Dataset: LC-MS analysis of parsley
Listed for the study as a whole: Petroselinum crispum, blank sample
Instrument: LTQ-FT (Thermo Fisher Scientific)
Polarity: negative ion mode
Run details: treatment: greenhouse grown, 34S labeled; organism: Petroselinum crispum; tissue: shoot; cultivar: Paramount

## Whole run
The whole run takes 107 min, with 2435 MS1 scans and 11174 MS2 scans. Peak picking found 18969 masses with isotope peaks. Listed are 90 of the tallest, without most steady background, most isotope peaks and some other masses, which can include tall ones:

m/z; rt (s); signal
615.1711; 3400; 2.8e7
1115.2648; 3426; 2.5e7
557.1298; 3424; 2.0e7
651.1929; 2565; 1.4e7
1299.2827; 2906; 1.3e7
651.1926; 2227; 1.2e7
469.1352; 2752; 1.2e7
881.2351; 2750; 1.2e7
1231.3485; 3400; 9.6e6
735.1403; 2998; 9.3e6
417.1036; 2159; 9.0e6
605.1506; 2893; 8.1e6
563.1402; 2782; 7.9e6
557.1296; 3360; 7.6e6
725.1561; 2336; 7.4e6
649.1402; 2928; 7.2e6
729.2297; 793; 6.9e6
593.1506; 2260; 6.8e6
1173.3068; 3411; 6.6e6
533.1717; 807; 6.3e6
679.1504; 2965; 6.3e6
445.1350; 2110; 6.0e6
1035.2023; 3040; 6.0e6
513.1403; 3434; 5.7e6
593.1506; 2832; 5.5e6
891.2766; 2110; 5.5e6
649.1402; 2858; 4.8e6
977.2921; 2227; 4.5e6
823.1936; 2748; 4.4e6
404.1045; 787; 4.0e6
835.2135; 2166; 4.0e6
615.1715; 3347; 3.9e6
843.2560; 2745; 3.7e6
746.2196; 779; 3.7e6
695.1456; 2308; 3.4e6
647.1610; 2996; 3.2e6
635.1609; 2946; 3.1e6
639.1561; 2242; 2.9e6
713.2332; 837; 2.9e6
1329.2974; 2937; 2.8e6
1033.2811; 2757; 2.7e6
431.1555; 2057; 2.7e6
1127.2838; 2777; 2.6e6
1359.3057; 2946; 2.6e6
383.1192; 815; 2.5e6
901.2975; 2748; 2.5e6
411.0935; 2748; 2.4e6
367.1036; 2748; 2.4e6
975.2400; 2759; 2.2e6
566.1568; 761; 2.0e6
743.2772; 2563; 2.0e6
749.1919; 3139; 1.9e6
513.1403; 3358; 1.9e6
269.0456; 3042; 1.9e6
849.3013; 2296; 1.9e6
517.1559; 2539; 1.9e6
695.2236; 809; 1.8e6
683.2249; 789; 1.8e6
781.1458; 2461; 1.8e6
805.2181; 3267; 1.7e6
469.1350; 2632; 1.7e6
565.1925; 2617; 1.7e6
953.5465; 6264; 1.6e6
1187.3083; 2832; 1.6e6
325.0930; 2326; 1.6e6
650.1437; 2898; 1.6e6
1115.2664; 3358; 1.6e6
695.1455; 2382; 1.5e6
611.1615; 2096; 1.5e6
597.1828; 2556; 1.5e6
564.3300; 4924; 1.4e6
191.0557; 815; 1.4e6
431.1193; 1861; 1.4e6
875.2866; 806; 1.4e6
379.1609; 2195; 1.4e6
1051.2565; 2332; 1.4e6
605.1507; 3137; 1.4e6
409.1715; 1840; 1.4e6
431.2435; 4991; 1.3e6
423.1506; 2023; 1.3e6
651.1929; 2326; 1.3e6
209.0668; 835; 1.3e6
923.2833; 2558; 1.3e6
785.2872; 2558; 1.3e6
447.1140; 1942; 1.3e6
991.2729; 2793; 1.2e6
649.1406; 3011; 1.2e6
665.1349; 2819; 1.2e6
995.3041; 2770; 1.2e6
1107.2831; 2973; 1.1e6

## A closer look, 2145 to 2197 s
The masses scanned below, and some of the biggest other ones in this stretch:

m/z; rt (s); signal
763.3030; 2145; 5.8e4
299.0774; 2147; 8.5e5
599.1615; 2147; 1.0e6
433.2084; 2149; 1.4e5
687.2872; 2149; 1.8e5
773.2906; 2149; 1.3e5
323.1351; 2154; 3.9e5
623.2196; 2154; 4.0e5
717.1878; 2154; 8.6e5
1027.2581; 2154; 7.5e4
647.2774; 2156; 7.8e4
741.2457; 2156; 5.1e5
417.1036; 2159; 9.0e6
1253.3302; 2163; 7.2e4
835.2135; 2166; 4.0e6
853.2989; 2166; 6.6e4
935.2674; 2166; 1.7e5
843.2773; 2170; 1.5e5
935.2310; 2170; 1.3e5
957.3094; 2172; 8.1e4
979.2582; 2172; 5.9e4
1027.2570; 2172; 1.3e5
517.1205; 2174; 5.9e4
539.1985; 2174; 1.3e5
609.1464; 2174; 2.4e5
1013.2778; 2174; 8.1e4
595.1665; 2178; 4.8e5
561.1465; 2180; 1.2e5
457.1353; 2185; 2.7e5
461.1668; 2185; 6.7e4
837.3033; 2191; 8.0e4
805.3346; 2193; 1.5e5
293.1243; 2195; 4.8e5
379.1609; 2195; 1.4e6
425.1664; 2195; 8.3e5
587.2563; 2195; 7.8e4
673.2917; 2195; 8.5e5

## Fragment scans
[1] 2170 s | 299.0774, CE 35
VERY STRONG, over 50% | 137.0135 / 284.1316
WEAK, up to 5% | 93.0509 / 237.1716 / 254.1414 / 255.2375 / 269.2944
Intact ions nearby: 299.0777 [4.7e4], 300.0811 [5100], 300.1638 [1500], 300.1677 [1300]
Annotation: Tentative composition C13H15O8-. A better scan would help confirm this. Some main peaks are unassigned, so the spectrum may be mixed.

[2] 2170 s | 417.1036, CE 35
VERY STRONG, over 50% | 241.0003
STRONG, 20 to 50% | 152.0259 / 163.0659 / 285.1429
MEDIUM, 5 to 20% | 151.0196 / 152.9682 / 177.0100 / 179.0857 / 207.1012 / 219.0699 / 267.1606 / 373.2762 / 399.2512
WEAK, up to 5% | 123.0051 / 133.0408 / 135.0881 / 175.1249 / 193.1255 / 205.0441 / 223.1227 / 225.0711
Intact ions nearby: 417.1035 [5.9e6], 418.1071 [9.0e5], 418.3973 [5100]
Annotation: Tentative composition C17H21O12-. A better scan would help confirm this.

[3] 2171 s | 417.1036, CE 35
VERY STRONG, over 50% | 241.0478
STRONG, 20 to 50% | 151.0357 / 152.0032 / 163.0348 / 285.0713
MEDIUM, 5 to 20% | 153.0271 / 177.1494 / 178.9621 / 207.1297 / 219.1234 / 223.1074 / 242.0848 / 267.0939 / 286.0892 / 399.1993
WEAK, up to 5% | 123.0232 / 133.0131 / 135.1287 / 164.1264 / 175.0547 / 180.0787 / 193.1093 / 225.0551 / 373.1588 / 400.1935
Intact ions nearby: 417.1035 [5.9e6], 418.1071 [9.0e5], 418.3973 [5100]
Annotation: Tentative composition C17H21O12-. A better scan would help confirm this. Some main peaks are unassigned, so the spectrum may be mixed.

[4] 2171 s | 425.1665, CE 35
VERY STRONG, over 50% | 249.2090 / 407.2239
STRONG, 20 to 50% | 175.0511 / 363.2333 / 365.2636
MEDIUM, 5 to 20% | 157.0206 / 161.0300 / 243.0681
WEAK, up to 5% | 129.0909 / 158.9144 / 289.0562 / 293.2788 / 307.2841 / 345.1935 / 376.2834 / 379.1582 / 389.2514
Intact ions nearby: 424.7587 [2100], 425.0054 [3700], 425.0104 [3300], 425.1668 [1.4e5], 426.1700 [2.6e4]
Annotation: Composition C17H29O12-; not identified further. A better scan would help confirm this. Some main peaks are unassigned, so the spectrum may be mixed.

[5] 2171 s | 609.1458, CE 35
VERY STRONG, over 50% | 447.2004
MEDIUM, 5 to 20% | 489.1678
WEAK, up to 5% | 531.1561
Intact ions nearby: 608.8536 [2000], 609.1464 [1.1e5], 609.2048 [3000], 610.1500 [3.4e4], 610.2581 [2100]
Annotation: Tentative composition C27H29O16-. A better scan would help confirm this. Some main peaks are unassigned, so the spectrum may be mixed.

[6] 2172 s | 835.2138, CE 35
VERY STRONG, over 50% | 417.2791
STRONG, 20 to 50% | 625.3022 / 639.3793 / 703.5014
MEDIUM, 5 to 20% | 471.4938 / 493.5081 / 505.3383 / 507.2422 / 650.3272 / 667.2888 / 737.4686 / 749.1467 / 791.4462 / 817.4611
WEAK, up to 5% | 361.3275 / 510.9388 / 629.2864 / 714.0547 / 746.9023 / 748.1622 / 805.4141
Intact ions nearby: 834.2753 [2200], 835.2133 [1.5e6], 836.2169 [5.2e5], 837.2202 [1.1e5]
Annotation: Tentative composition C34H43O24-. A better scan would help confirm this. Some main peaks are unassigned, so the spectrum may be mixed.

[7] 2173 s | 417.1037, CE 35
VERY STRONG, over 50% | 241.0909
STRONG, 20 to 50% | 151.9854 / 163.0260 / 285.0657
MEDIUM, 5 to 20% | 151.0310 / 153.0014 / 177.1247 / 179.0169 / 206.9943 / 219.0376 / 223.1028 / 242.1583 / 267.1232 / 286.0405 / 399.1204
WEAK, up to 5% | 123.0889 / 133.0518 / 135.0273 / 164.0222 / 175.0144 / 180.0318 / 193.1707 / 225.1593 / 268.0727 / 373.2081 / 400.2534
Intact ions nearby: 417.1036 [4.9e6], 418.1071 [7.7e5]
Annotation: Tentative composition C17H21O12-. A better scan would help confirm this. Some main peaks are unassigned, so the spectrum may be mixed.

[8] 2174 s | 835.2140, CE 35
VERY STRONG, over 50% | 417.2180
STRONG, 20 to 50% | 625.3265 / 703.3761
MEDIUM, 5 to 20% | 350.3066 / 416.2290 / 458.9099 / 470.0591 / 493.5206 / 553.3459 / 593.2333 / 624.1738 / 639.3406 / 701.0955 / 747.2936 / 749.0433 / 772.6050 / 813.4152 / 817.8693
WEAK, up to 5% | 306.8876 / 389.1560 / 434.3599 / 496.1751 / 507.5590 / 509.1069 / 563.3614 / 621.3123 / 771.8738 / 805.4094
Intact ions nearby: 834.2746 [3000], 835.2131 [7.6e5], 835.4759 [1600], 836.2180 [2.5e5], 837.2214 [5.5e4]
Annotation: Tentative composition C34H43O24-. A better scan would help confirm this. Some main peaks are unassigned, so the spectrum may be mixed.

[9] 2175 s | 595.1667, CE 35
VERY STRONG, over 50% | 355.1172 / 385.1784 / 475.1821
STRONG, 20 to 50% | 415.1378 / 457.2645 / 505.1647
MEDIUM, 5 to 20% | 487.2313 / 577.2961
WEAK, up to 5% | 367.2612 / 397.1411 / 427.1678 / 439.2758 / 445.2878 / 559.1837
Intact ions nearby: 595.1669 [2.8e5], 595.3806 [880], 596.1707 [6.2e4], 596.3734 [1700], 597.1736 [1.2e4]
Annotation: Tentative composition C27H31O15-.

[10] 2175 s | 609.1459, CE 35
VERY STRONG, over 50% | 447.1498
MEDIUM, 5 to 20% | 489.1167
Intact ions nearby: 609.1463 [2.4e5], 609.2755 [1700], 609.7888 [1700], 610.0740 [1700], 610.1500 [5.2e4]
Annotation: Tentative composition C27H29O16-.

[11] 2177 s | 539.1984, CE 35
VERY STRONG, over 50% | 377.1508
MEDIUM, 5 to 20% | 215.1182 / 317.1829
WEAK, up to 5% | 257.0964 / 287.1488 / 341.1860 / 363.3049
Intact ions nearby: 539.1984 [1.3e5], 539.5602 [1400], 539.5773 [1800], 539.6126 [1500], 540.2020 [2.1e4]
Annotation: Ranked ion formulas (unconfirmed): C30H30F3N2O2S- 0.45.

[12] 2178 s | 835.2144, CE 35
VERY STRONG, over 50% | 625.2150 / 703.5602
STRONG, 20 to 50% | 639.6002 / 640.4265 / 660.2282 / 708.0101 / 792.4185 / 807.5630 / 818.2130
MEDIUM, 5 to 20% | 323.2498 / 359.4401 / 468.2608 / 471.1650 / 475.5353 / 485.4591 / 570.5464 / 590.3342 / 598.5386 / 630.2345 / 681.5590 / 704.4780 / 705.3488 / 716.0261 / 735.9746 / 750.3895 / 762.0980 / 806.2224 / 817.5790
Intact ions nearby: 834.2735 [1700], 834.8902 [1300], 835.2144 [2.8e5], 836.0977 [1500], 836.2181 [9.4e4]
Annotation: Tentative composition C34H43O24-. Some main peaks are unassigned, so the spectrum may be mixed.

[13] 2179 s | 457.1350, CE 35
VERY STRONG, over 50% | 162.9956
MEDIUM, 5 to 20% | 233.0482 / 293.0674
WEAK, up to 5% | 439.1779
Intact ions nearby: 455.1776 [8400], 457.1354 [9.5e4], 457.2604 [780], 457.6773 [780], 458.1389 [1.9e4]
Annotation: Composition C20H25O12-; not identified further. A better scan would help confirm this. Some main peaks are unassigned, so the spectrum may be mixed.

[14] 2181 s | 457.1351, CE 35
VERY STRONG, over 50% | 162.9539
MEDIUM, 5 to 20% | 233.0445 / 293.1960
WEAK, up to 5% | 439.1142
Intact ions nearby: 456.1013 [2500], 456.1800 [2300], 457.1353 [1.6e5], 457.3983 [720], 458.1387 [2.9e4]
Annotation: Composition C20H25O12-; not identified further. A better scan would help confirm this. Some main peaks are unassigned, so the spectrum may be mixed.

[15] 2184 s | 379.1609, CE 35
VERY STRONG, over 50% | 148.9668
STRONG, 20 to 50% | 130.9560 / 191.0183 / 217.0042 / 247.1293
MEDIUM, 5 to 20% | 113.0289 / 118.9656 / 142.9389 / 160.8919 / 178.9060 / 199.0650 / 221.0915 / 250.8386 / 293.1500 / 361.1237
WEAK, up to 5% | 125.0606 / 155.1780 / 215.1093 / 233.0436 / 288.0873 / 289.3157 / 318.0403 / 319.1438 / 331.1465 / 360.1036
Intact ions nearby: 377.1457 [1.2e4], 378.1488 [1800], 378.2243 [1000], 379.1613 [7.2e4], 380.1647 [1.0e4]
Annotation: Composition C16H27O10-; not identified further. This ion alone may not settle the call. Some main peaks are unassigned, so the spectrum may be mixed.

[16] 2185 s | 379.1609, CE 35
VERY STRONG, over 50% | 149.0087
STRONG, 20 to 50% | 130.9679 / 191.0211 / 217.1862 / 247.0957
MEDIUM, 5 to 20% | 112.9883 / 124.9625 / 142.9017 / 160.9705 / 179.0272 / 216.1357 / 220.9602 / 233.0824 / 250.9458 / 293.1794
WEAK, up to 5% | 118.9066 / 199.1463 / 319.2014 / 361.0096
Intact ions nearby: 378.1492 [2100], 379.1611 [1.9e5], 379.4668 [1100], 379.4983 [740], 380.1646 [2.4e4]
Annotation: Tentative composition C16H27O10-. This ion alone may not settle the call.

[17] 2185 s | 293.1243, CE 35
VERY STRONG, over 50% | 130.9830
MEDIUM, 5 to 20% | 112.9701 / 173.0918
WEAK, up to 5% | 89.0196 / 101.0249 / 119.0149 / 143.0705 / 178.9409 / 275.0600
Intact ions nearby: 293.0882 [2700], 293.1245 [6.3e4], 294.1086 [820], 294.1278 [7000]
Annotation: Composition C12H21O8-; not identified further. A better scan would help confirm this. Some main peaks are unassigned, so the spectrum may be mixed.

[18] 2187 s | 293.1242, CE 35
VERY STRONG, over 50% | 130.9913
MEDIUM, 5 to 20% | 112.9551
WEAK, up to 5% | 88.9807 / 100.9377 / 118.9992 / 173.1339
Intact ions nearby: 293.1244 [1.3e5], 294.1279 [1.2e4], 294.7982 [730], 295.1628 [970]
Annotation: Composition C12H21O8-; not identified further. A better scan would help confirm this. Some main peaks are unassigned, so the spectrum may be mixed.

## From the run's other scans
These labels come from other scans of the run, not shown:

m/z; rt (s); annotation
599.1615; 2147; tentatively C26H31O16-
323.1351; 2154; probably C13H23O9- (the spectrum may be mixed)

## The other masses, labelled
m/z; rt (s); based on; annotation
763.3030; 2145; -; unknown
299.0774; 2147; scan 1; tentatively C13H15O8- (the spectrum may be mixed)
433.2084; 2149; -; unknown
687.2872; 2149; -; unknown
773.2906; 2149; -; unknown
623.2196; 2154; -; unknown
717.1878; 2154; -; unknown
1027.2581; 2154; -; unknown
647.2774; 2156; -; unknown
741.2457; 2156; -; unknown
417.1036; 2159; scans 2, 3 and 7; tentatively C17H21O12-
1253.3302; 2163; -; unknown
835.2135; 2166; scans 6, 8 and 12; tentatively C34H43O24- (the spectrum may be mixed)
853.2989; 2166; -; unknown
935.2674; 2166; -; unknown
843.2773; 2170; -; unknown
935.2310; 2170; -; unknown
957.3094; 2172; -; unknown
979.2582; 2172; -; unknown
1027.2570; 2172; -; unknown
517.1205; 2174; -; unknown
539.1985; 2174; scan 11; unknown
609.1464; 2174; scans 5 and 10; tentatively C27H29O16- (the spectrum may be mixed)
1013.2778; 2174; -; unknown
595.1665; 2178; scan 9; tentatively C27H31O15-
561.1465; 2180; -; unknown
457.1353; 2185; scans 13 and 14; probably C20H25O12- (the spectrum may be mixed)
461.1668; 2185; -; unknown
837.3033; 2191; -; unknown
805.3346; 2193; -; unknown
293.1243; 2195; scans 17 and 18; probably C12H21O8- (the spectrum may be mixed)
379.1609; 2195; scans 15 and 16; probably C16H27O10- (the spectrum may be mixed)
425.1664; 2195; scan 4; probably C17H29O12- (the spectrum may be mixed)
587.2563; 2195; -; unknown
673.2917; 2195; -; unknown